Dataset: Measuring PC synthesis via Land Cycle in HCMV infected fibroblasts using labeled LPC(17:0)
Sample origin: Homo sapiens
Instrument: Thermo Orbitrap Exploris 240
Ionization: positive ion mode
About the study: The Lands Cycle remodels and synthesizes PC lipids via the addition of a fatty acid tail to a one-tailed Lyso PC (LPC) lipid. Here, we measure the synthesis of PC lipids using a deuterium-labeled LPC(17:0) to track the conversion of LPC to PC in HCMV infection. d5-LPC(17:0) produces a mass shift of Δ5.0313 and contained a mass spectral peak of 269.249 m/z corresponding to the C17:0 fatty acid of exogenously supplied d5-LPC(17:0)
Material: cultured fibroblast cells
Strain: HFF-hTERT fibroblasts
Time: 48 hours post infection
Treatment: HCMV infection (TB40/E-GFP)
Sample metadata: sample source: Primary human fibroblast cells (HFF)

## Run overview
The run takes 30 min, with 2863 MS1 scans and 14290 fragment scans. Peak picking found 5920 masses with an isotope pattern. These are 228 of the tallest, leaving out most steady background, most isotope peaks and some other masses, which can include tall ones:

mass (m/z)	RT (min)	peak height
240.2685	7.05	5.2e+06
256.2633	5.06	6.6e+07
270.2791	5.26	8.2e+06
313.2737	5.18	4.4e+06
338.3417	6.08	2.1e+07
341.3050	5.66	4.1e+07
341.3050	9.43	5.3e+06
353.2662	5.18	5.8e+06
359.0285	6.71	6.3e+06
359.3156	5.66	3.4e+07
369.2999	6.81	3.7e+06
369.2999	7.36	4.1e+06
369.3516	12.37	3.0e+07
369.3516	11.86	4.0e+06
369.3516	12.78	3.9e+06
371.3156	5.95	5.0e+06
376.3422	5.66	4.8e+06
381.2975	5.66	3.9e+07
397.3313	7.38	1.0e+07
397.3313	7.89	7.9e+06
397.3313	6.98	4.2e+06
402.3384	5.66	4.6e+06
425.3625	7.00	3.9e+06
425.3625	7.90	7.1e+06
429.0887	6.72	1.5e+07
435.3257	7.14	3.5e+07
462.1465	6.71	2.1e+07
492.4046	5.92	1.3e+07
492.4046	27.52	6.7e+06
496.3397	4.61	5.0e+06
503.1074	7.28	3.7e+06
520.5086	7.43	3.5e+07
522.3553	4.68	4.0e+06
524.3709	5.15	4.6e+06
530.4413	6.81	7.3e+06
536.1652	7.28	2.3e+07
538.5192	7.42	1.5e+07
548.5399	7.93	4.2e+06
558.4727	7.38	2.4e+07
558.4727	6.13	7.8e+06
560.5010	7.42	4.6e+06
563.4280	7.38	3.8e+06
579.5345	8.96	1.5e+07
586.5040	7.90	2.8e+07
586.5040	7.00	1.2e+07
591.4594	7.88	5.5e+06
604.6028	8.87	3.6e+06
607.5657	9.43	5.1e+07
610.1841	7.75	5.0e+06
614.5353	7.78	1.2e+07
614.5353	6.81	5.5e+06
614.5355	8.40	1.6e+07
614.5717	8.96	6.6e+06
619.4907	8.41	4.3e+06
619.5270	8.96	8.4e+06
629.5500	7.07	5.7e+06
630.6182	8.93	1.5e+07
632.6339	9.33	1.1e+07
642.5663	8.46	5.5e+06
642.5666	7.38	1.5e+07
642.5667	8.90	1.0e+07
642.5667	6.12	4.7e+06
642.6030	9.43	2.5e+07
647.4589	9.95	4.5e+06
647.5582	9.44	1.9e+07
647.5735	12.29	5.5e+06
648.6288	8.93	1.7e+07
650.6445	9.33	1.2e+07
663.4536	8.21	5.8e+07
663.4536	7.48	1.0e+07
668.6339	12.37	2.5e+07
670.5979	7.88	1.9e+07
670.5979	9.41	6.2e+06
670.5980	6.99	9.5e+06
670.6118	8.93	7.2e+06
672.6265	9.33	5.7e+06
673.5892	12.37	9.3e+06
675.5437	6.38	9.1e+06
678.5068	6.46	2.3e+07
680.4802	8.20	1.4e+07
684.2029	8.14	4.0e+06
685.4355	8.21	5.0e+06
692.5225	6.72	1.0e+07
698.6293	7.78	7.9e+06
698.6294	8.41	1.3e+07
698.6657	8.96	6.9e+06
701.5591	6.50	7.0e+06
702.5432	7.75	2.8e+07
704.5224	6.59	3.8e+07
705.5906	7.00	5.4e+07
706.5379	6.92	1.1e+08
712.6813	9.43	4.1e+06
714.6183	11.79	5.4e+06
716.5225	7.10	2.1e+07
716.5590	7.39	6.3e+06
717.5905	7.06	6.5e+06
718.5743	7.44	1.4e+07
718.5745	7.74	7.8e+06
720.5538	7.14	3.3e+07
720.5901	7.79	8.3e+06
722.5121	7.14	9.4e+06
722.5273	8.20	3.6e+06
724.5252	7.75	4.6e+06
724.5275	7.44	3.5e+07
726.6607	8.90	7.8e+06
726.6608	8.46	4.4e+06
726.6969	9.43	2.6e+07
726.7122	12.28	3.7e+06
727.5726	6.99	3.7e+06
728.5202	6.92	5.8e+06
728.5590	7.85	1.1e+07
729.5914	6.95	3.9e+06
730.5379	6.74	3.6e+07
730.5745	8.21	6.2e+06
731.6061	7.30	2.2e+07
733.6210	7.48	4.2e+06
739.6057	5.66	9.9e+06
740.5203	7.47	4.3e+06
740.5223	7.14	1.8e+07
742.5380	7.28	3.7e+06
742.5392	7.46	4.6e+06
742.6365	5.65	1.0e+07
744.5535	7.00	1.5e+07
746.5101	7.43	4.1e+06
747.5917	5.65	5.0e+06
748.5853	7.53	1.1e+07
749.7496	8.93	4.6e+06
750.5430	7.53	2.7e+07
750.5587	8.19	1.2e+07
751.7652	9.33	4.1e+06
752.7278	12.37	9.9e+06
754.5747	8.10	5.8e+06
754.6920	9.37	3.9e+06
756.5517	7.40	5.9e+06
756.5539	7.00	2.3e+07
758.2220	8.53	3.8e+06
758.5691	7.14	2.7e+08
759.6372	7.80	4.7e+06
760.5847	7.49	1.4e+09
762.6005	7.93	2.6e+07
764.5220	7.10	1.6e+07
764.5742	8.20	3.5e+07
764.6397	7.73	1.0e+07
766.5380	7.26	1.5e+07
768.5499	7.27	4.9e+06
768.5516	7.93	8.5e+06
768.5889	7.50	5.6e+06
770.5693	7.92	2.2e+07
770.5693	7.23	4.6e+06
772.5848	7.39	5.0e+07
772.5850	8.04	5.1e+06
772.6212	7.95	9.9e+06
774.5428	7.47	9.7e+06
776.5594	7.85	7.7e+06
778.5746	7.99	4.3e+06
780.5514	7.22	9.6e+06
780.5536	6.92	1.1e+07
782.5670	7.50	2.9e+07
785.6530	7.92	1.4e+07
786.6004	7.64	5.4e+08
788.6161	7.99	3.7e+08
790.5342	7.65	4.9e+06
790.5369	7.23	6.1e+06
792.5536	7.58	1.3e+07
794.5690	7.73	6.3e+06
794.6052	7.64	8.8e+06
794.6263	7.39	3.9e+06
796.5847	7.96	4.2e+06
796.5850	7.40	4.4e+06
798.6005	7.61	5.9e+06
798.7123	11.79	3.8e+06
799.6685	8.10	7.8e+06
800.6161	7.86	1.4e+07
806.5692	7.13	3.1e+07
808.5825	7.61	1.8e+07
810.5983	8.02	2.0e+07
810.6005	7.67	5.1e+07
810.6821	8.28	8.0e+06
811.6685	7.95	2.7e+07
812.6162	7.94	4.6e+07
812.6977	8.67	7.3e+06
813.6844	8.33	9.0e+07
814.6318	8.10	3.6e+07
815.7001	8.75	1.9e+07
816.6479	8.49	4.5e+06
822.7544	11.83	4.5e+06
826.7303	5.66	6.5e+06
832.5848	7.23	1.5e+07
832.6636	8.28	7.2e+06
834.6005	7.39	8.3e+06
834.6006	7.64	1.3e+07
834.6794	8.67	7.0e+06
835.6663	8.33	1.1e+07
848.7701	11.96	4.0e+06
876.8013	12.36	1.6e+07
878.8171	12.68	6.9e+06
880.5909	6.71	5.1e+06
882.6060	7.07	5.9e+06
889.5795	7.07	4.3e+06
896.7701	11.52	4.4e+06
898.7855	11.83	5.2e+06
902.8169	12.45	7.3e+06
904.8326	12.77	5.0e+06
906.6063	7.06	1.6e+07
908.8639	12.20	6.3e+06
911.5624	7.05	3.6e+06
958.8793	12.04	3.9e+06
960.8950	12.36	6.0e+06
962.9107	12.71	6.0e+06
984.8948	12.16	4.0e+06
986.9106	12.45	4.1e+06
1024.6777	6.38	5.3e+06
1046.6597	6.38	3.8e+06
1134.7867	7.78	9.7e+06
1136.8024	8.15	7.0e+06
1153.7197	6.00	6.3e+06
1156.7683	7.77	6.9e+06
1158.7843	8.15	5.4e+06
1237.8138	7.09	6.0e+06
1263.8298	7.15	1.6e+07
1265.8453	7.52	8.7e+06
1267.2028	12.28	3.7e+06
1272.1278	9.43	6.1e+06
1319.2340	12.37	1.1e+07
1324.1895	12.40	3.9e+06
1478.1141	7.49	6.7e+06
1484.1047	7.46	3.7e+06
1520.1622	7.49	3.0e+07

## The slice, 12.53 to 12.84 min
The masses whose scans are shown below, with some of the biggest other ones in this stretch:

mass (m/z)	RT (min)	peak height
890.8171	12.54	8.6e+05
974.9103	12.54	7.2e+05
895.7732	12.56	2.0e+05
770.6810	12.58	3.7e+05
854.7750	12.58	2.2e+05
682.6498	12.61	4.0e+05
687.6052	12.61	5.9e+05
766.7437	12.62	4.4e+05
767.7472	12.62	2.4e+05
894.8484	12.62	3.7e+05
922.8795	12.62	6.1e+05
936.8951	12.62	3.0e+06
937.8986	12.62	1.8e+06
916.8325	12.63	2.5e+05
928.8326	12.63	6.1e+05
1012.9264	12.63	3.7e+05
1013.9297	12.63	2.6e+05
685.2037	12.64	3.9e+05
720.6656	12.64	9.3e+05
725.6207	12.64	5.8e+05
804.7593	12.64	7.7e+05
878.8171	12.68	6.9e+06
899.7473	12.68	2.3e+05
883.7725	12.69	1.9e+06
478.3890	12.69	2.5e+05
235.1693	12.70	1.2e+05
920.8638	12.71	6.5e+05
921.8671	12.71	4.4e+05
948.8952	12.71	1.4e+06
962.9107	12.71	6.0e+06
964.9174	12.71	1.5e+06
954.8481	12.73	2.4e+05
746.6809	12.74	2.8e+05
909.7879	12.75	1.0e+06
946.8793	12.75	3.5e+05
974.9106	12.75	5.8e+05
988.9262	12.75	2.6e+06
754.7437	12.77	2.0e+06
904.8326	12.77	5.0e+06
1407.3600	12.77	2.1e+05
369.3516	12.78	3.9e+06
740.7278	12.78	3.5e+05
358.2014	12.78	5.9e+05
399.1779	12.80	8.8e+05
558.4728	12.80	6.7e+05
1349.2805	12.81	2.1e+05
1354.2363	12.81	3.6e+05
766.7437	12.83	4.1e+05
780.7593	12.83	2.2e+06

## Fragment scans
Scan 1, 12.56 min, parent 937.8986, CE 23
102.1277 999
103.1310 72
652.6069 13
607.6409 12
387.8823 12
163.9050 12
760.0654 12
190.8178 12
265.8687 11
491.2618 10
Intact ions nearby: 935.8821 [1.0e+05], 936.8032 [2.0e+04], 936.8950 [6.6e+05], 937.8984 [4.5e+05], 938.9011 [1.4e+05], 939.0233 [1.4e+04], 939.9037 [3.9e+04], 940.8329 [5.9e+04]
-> Ion formula C59H118NO6+; adduct and structure open. The selected precursor is its M+1 isotope peak.

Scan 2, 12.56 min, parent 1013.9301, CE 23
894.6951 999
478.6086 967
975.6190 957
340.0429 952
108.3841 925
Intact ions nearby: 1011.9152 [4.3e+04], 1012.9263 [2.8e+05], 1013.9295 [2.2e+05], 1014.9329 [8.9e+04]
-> Tentative composition C65H122NO6+. The selected precursor is its M+1 isotope peak.

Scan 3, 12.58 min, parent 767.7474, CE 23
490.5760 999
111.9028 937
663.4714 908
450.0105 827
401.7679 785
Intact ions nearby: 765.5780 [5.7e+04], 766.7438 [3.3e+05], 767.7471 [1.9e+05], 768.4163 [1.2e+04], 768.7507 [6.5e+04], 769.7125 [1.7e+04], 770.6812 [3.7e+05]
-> Tentative composition C52H96NO2+. The selected precursor is its M+1 isotope peak.

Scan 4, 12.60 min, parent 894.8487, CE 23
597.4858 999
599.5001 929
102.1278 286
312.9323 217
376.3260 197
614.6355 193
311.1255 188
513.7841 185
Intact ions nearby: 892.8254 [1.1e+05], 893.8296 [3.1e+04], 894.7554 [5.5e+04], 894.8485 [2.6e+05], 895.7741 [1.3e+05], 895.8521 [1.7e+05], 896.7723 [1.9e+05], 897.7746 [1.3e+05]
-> Tentative composition C56H112NO6+. Some main peaks are unassigned, so the spectrum may be mixed.

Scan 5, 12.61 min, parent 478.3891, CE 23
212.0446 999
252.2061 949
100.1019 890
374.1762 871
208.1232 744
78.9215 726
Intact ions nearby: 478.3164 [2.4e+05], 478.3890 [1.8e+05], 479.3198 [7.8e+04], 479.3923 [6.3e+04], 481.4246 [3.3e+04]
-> Tentative composition C29H52NO4+. This scan alone may not settle the call. Some main peaks are unassigned, so the spectrum may be mixed. The spectrum may be mixed.

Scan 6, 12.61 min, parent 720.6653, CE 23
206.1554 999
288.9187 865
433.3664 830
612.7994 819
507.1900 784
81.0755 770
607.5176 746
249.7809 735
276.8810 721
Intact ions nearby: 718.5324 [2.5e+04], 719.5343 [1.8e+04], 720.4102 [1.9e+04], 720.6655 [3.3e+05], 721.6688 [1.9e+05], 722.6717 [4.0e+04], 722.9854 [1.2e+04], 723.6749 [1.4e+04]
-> Tentative composition C49H86NO2+. This scan alone may not settle the call. Some main peaks are unassigned, so the spectrum may be mixed.

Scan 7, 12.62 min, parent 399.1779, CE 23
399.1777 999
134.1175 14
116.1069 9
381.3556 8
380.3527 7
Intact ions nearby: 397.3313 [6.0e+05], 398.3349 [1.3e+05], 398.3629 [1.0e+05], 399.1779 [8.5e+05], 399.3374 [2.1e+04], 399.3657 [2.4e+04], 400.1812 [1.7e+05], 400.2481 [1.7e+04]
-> Tentative composition C21H28NaO6+. Another ion of the same compound would help confirm this.

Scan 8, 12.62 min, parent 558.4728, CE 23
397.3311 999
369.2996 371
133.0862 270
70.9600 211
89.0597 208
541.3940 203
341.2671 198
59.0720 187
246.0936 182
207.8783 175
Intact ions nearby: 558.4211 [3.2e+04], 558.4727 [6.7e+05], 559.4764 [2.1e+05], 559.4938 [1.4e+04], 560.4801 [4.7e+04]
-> Tentative composition C32H64NO6+.
Fragment ions:
m/z 397.3311 C24H45O4+
m/z 369.2996 C22H41O4+

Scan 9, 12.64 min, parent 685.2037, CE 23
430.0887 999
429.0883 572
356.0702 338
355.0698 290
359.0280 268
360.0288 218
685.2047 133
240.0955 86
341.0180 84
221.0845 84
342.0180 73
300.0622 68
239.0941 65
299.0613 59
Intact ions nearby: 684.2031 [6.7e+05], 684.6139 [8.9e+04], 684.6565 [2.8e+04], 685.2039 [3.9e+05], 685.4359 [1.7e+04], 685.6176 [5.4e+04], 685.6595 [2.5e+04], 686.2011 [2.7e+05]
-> Likely siloxane background ion.

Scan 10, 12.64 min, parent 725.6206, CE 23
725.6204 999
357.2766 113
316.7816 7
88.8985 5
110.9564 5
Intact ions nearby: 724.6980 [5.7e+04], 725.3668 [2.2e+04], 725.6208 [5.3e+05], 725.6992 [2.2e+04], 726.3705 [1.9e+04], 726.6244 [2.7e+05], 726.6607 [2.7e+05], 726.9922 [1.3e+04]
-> A weak lead: CE 22:3, C49H82O2, [M+Na]+. This scan alone may not settle the call.
Fragment ions:
m/z 725.6204 C49H82NaO2+ (precursor)
m/z 357.2766 C22H38NaO2+

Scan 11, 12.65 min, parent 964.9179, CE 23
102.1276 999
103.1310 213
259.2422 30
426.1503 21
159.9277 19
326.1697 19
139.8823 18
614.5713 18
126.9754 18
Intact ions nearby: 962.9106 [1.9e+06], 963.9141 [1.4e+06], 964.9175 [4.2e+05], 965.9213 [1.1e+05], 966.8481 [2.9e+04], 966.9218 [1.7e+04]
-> Tentative composition C61H120NO6+. The selected precursor is its M+2 isotope peak.

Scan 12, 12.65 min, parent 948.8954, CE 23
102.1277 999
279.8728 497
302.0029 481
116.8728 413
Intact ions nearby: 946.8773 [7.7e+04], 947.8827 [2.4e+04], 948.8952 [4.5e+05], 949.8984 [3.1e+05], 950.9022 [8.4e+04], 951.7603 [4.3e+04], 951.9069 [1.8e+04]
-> Ion formula C60H118NO6+; adduct and structure open. Some main peaks are unassigned, so the spectrum may be mixed.

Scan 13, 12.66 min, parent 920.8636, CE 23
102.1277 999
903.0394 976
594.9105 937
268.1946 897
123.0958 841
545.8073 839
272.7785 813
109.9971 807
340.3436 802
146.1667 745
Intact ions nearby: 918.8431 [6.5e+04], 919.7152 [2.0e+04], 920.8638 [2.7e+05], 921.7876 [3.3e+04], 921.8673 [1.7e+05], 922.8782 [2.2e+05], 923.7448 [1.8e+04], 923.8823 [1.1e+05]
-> Tentative composition C58H114NO6+. Some main peaks are unassigned, so the spectrum may be mixed.

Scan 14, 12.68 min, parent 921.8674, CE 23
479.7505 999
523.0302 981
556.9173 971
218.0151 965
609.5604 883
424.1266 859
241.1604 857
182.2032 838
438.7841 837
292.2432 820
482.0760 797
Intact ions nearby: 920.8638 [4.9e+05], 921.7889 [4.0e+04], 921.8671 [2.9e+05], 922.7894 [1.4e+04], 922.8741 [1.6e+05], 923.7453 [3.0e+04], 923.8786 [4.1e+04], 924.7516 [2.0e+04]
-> Tentative composition C58H114NO6+. The selected precursor is its M+1 isotope peak.

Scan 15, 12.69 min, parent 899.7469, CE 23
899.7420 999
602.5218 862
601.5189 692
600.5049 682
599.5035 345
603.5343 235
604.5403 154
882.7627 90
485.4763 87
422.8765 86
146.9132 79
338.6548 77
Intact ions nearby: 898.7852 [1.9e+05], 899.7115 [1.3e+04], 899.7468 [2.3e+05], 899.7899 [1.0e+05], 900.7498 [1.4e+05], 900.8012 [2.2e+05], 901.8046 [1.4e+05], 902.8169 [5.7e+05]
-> Ion formula C55H104KO6+; adduct and structure open. Another ion of the same compound would help confirm this.

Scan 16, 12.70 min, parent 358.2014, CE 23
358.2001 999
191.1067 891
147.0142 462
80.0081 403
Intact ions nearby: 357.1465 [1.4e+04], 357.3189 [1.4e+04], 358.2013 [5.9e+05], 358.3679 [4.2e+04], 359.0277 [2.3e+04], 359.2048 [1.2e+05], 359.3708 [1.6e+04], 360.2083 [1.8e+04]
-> Tentative composition C21H28NO4+.
Fragment ions:
m/z 358.2001 C21H28NO4+ (precursor)
m/z 191.1067 C12H15O2+

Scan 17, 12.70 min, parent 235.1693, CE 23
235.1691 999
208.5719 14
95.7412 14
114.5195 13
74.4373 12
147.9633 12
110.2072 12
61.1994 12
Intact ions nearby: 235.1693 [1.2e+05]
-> Tentative composition C15H23O2+. This scan alone may not settle the call.

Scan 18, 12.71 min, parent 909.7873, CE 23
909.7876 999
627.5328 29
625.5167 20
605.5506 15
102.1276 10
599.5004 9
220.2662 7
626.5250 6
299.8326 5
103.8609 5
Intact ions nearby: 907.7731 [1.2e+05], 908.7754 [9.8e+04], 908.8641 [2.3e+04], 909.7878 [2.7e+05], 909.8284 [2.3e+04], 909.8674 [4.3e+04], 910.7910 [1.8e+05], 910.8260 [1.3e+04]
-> Tentative composition C57H106NaO6+.
Fragment ions:
m/z 909.7876 C57H106NaO6+ (precursor)
m/z 626.5250 C39H71NaO4+•
m/z 625.5167 C39H70NaO4+
m/z 605.5506 C39H73O4+
m/z 599.5004 C37H68NaO4+

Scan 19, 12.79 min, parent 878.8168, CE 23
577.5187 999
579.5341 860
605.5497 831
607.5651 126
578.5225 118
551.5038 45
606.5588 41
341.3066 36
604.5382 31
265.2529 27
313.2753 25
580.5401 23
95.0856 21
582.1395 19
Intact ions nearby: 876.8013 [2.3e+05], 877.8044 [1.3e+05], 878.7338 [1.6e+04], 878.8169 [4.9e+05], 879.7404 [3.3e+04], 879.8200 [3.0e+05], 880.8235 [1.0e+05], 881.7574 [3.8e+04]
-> Comes out with scan 15, and the two masses fit one molecule, C55H104O6, as [M+K]+ there and [M+NH4]+ here. Lipid: TG 52:1 (C55H104O6, [M+NH4]+).
Fragment ions:
m/z 607.5651 C39H75O4+
m/z 605.5497 C39H73O4+
m/z 579.5341 C37H71O4+
m/z 577.5187 C37H69O4+
m/z 551.5038 C35H67O4+

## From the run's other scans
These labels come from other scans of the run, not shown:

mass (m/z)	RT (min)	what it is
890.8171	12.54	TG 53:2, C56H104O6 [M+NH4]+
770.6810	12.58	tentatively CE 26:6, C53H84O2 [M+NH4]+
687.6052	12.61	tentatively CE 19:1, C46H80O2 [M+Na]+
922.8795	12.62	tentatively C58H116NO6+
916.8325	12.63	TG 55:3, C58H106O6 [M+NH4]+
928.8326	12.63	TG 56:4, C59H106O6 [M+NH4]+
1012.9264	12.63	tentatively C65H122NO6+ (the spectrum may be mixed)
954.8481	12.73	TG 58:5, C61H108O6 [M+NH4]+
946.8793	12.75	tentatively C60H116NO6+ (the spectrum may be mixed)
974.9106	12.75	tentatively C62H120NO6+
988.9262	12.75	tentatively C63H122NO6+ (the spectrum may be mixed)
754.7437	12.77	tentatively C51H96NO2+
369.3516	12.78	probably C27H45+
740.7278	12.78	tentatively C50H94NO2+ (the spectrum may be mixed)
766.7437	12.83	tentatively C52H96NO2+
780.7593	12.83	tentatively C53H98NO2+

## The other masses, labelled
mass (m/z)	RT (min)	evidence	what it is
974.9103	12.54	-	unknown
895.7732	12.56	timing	probably [M+Na]+ of the molecule that gives 890.8171 (TG 53:2)
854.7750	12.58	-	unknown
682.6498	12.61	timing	probably [M+NH4]+ of the molecule that gives 687.6052 (tentatively CE 19:1)
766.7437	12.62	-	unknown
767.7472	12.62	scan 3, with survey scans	probably an isotope peak of 766.7437
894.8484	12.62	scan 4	tentatively C56H112NO6+ (the spectrum may be mixed)
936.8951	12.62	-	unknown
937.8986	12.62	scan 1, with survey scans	probably an isotope peak of 936.8951
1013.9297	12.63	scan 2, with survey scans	probably an isotope peak of 1012.9264
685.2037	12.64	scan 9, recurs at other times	probably a siloxane background ion (perhaps background, or a peak's tail)
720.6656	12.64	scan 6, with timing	probably [M+NH4]+ of the molecule that gives 725.6207 (tentatively CE 22:3)
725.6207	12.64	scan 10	tentatively CE 22:3, C49H82O2 [M+Na]+
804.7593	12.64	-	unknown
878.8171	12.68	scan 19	TG 52:1, C55H104O6 [M+NH4]+
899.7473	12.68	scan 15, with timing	probably [M+K]+ of the molecule that gives 878.8171 (TG 52:1)
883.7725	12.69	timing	probably [M+Na]+ of the molecule that gives 878.8171 (TG 52:1)
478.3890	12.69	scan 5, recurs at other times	tentatively C29H52NO4+ (the spectrum may be mixed) (perhaps background, or a peak's tail)
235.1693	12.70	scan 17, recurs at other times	tentatively C15H23O2+ (perhaps background, or a peak's tail)
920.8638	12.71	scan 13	tentatively C58H114NO6+ (the spectrum may be mixed)
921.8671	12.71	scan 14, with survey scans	probably an isotope peak of 920.8638
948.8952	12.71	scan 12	probably C60H118NO6+ (the spectrum may be mixed)
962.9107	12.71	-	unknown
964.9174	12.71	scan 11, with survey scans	probably an isotope peak of 962.9107
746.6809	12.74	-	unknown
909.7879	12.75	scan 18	tentatively C57H106NaO6+
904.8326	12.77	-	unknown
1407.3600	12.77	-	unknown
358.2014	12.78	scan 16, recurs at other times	tentatively C21H28NO4+ (perhaps background, or a peak's tail)
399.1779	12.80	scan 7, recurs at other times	tentatively C21H28NaO6+ (perhaps background, or a peak's tail)
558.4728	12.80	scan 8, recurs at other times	tentatively C32H64NO6+ (perhaps background, or a peak's tail)
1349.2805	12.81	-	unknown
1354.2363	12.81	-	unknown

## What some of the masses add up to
- At 12.54 min, 2 masses probably come from one molecule, TG 53:2 (C56H104O6): 890.8171 [M+NH4]+ and 895.7732 [M+Na]+.
- At 12.61 min, 2 masses probably come from one molecule, tentatively CE 19:1 (C46H80O2): 687.6052 [M+Na]+ and 682.6498 [M+NH4]+.
- At 12.64 min, 2 masses probably come from one molecule, tentatively CE 22:3 (C49H82O2): 725.6207 [M+Na]+ and 720.6656 [M+NH4]+.
- At 12.68 min, 3 masses probably come from one molecule, TG 52:1 (C55H104O6): 878.8171 [M+NH4]+, 883.7725 [M+Na]+ and 899.7473 [M+K]+.